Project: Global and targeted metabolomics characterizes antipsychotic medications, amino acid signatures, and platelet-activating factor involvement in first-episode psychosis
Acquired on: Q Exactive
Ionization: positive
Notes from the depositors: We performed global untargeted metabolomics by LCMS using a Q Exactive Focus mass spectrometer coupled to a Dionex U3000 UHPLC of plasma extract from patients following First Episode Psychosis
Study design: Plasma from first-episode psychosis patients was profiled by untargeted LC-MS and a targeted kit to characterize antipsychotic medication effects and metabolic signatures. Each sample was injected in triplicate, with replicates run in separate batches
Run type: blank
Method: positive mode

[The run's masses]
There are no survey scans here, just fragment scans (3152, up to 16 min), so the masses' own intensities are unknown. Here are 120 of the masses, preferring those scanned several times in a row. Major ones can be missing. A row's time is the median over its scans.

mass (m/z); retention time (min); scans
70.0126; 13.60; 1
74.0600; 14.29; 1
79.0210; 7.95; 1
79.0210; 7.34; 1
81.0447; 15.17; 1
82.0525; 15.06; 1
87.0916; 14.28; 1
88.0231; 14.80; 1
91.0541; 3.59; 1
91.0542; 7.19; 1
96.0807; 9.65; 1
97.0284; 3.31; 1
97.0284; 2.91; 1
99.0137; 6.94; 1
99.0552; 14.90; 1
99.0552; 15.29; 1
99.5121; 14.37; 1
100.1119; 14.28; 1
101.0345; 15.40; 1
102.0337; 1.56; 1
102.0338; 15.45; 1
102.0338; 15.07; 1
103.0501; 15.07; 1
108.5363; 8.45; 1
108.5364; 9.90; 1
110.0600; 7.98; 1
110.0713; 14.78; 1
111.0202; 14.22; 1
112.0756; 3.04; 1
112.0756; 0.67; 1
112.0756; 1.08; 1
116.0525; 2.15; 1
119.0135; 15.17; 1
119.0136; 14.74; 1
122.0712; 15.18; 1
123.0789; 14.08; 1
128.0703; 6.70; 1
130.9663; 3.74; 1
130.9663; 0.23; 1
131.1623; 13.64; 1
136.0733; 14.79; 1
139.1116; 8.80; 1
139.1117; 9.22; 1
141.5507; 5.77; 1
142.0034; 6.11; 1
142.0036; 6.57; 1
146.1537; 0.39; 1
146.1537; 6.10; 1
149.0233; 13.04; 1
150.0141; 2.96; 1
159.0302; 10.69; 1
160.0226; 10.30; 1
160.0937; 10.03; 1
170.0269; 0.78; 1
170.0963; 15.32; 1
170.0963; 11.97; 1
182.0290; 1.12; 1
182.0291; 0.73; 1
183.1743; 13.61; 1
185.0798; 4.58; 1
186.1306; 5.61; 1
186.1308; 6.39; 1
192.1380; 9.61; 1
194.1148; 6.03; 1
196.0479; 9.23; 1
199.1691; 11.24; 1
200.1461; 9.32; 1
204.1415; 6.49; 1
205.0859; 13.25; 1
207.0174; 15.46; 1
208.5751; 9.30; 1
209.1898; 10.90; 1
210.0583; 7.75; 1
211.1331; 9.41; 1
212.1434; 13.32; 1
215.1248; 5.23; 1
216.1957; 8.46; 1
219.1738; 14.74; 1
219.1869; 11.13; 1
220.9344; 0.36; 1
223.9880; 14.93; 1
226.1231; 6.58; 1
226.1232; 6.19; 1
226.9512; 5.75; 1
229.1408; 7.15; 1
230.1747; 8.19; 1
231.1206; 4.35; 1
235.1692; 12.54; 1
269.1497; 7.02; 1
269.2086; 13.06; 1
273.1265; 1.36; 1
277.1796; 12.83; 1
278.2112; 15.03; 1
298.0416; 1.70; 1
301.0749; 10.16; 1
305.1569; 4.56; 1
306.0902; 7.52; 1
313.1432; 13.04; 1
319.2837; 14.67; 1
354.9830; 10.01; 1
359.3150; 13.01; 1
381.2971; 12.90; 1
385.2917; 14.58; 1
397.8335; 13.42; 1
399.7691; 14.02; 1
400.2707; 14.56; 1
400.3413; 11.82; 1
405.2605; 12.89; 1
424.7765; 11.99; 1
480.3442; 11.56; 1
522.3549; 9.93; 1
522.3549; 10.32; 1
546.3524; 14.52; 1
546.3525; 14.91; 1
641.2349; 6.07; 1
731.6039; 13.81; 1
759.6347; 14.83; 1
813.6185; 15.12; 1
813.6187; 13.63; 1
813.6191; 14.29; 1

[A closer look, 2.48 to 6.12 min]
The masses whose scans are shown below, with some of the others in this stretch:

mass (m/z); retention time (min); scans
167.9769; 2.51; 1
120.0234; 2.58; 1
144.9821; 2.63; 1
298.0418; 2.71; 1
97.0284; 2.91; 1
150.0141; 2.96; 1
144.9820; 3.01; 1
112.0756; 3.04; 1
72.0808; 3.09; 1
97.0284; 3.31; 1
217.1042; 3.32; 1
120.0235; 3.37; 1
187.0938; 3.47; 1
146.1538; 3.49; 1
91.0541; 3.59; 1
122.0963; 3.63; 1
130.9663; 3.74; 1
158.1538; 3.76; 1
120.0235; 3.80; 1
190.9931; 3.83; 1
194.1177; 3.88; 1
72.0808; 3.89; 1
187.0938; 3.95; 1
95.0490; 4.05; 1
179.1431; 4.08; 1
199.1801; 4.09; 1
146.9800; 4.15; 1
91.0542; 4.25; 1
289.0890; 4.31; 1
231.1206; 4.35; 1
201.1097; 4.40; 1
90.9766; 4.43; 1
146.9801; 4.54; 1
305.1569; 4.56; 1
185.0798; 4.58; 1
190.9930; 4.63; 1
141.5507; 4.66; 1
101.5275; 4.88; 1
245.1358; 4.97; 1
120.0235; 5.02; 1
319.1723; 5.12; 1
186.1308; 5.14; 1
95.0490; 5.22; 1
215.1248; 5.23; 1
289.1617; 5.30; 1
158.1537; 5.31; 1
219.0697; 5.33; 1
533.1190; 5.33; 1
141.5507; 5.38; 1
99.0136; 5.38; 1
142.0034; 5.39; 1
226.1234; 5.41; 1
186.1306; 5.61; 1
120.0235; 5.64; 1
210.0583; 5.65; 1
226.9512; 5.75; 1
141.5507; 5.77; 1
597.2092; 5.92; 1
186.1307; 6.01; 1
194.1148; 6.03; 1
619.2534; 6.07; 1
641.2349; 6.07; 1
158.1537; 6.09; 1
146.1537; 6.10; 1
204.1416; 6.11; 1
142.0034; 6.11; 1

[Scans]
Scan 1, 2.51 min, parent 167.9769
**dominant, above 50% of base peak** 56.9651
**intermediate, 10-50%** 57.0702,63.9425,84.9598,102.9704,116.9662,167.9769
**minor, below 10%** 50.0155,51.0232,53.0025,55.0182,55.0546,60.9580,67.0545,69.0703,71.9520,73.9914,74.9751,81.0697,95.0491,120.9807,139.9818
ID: Reads as inorganic or metal-containing ion.

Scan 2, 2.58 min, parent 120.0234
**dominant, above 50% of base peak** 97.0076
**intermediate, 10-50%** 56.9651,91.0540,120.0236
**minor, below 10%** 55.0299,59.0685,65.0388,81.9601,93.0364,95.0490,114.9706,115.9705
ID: No annotation.

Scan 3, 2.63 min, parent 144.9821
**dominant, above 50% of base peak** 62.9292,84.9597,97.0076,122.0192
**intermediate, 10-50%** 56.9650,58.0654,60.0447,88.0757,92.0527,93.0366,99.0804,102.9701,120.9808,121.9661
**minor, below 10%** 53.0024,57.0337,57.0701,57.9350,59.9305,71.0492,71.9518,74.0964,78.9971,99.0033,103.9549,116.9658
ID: Not annotated.

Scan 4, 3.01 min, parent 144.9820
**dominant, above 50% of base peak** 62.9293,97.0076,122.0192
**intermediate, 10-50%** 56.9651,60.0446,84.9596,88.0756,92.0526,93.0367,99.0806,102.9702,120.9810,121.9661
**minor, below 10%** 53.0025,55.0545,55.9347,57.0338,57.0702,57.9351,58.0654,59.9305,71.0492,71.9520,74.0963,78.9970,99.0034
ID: Unassigned.

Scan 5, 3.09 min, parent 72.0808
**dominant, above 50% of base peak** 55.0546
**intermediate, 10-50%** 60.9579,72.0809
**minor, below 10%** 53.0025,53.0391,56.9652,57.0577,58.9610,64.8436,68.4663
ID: Composition C4H10N+; not identified further.
Peak formulas, by exact mass:
72.0809 = precursor
55.0546 = C4H7+ (NH3 lost)

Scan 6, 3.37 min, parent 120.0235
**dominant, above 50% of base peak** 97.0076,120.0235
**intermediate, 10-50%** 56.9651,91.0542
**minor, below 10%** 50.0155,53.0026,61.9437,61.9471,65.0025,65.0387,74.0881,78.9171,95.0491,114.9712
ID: Not annotated.

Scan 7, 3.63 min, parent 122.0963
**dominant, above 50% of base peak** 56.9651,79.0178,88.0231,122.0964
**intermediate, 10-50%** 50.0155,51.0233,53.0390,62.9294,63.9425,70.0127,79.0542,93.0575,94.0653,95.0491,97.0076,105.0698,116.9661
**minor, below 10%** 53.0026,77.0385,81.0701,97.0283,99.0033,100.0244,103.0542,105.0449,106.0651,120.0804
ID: C8H12N+; most likely C8H11N as [M+H]+. No structure assigned. Much of the strong signal is not assigned to this ion.

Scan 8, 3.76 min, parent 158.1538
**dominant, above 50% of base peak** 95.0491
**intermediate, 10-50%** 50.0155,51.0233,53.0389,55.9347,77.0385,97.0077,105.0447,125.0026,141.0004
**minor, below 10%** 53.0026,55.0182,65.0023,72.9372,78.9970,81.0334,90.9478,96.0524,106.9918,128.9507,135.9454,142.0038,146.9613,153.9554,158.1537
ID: Tentative composition C9H20NO+. This spectrum alone may not be enough to confirm it. Much of the strong signal is not assigned to this ion.

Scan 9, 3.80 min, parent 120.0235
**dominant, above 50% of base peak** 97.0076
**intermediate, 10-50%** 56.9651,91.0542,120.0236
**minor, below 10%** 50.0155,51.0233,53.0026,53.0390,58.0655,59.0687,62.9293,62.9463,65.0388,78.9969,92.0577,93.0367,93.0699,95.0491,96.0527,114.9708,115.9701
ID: No annotation.

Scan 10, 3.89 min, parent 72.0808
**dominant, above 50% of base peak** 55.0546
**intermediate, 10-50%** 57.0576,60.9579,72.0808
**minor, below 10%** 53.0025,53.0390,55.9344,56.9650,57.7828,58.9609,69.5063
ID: C4H10N+; most likely C4H9N as [M+H]+. No structure assigned.
Candidates for C4H9N [M+H]+, with the chance of each:
Pyrrolidine, C1CCNC1, p=12%
2,3-dimethylaziridine, CC1NC1C, p=4%
2,2-dimethylaziridine, CC1(C)CN1, p=4%
butan-2-imine, CCC(C)=N, p=3%
not listed, p=77%
Peak formulas, by exact mass:
72.0808 = precursor
55.0546 = C4H7+ (NH3 lost)

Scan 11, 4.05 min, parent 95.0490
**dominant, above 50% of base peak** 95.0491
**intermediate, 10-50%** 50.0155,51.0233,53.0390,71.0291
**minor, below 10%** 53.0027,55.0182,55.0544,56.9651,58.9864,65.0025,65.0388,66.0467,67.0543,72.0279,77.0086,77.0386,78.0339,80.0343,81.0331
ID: [M+H]+ of C6H6O, probably Phenol, Oc1ccccc1. Likely class: Phenols.
Candidates for C6H6O [M+H]+, with the chance of each:
Phenol, Oc1ccccc1, p=76%
not listed, p=24%
Peak formulas, by exact mass:
95.0491 = precursor
81.0331 = C5H5O+ (CH2 lost)
77.0386 = C6H5+ phenyl
67.0543 = C5H7+ (CO lost)
65.0388 = C5H5+ (CH2O lost)
65.0025 = C4HO+ (C2H6 lost)
55.0182 = C3H3O+ (C3H4 lost)
53.0390 = C4H5+ (C2H2O lost)
53.0027 = C3HO+ (C3H6 lost)
51.0233 = C4H3+ (C2H4O lost)
50.0155 = C4H2+•

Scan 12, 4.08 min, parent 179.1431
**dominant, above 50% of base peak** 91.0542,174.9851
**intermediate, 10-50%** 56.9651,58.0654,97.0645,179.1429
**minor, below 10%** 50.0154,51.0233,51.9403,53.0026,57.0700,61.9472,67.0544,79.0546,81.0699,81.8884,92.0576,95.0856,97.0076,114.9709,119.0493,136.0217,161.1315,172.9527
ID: Tentative composition C12H19O+. Much of the strong signal is not assigned to this ion.

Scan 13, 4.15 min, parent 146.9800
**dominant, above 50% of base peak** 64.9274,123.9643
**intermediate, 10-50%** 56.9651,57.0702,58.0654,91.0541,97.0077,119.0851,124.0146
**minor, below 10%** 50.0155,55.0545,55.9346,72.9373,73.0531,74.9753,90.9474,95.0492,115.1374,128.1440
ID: Reads as inorganic or metal-containing ion.

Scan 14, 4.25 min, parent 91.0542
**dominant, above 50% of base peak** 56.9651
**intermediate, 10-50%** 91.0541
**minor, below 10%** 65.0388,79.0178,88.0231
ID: Tentative composition C7H7+. Possibly formed in the source. Much of the strong signal is not assigned to this ion.

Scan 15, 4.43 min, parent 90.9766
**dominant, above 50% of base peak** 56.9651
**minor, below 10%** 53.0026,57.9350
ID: Reads as salt cluster ion.

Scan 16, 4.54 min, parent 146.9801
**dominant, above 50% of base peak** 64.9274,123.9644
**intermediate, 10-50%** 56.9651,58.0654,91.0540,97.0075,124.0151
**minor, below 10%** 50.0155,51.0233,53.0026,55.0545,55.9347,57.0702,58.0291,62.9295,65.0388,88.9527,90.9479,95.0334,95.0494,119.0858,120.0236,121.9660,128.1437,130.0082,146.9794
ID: Reads as inorganic or metal-containing ion.

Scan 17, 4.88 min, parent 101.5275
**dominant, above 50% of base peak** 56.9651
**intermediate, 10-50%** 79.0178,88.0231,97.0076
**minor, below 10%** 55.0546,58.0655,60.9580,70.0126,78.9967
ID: Unknown.

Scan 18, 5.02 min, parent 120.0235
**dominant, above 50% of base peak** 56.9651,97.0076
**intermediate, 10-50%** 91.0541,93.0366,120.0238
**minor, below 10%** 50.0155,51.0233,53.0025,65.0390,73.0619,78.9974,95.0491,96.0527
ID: Unknown.

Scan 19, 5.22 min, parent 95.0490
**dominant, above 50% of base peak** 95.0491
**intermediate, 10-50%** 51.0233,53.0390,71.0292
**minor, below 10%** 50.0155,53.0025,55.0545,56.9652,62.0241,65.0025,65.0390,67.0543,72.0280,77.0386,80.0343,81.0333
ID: [M+H]+ of C6H6O, probably Phenol, Oc1ccccc1. Likely class: Phenols.
Candidates for C6H6O [M+H]+, with the chance of each:
Phenol, Oc1ccccc1, p=75%
not listed, p=25%
Peak formulas, by exact mass:
95.0491 = precursor
81.0333 = C5H5O+ (CH2 lost)
77.0386 = C6H5+ phenyl
67.0543 = C5H7+ (CO lost)
65.0390 = C5H5+ (CH2O lost)
65.0025 = C4HO+ (C2H6 lost)
53.0390 = C4H5+ (C2H2O lost)
53.0025 = C3HO+ (C3H6 lost)
51.0233 = C4H3+ (C2H4O lost)
50.0155 = C4H2+•

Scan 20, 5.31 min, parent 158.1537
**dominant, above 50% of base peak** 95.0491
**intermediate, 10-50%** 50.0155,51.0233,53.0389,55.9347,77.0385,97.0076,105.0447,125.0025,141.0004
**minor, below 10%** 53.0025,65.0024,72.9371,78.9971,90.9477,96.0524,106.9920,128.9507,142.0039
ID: Tentative composition C9H20NO+. This spectrum alone may not be enough to confirm it. Much of the strong signal is not assigned to this ion.

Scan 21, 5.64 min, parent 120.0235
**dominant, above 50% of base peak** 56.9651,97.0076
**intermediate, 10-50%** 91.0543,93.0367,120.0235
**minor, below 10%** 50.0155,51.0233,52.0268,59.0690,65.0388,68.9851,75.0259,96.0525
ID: No annotation.

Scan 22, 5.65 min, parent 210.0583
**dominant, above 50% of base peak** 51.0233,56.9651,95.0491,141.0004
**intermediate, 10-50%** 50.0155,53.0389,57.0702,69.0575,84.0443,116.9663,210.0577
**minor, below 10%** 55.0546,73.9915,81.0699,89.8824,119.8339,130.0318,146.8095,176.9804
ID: Tentative composition C10H12NO2S+. Another ion of the same compound would help confirm this.
Peak formulas, by exact mass:
210.0577 = precursor
141.0004 = C6H5O2S+ (C4H7N lost)
130.0318 = C5H8NOS+ (C5H4O lost)
95.0491 = C6H7O+
84.0443 = C4H6NO+
81.0699 = C6H9+
57.0702 = C4H9+
55.0546 = C4H7+
53.0389 = C4H5+
51.0233 = C4H3+
50.0155 = C4H2+•

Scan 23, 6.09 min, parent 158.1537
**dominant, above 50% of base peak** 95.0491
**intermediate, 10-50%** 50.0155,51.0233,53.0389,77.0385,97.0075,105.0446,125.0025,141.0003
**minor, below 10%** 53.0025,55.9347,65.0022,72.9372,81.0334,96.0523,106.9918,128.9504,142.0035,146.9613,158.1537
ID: Tentative composition C9H20NO+. This spectrum alone may not be enough to confirm it. Much of the strong signal is not assigned to this ion.

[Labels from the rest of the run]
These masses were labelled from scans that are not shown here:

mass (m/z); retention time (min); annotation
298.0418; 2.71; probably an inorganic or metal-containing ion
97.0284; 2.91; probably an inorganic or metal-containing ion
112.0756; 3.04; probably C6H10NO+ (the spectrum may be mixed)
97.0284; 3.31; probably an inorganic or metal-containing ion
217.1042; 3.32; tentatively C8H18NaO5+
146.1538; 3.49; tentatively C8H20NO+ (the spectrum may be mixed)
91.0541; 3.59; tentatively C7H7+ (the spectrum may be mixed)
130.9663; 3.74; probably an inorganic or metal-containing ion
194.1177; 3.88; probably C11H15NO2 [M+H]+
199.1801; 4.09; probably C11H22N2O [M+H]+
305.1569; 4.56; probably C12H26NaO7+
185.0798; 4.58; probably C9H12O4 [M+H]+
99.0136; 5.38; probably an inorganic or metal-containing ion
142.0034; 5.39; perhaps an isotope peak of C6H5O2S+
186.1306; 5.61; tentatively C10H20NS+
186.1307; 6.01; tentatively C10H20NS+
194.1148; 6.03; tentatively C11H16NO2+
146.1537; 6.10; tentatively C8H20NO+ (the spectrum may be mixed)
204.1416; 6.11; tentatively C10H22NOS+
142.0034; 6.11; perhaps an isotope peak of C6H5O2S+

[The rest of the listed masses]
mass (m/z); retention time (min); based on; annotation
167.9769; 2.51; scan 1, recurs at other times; probably an inorganic or metal-containing ion (perhaps background, or a peak's tail)
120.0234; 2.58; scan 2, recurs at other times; unassigned (perhaps background, or a peak's tail)
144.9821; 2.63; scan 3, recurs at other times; unassigned (perhaps background, or a peak's tail)
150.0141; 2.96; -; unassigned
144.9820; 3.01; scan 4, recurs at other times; unassigned (perhaps background, or a peak's tail)
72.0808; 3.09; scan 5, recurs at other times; C4H10N+ (perhaps background, or a peak's tail)
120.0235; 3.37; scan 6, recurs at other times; unassigned (perhaps background, or a peak's tail)
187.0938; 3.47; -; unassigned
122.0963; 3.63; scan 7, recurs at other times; probably C8H11N [M+H]+ (the spectrum may be mixed) (perhaps background, or a peak's tail)
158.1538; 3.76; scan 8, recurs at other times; tentatively C9H20NO+ (the spectrum may be mixed) (perhaps background, or a peak's tail)
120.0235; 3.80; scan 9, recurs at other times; unassigned (perhaps background, or a peak's tail)
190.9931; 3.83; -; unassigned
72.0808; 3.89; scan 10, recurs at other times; probably C4H9N [M+H]+ (perhaps background, or a peak's tail)
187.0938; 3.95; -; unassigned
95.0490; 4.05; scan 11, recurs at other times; likely Phenol, C6H6O [M+H]+ (perhaps background, or a peak's tail)
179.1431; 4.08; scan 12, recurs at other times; tentatively C12H19O+ (the spectrum may be mixed) (perhaps background, or a peak's tail)
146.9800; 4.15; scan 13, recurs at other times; probably an inorganic or metal-containing ion (perhaps background, or a peak's tail)
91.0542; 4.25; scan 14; tentatively C7H7+ (the spectrum may be mixed)
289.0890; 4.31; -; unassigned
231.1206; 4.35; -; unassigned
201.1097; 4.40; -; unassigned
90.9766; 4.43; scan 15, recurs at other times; probably a salt cluster ion (perhaps background, or a peak's tail)
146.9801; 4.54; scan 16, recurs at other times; probably an inorganic or metal-containing ion (perhaps background, or a peak's tail)
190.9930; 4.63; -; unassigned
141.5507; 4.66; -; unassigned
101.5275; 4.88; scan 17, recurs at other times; unassigned (perhaps background, or a peak's tail)
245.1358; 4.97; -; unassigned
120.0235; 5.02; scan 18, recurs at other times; unassigned (perhaps background, or a peak's tail)
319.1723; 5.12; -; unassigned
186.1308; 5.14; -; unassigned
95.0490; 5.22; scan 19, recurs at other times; likely Phenol, C6H6O [M+H]+ (perhaps background, or a peak's tail)
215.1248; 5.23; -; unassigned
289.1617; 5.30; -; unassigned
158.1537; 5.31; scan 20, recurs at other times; tentatively C9H20NO+ (the spectrum may be mixed) (perhaps background, or a peak's tail)
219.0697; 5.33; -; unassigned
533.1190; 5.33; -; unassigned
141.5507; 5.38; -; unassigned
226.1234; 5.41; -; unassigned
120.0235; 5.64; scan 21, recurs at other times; unassigned (perhaps background, or a peak's tail)
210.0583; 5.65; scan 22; tentatively C10H12NO2S+
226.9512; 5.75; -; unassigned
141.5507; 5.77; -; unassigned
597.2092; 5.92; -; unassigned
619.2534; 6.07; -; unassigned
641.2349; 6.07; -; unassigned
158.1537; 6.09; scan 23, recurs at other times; tentatively C9H20NO+ (the spectrum may be mixed) (perhaps background, or a peak's tail)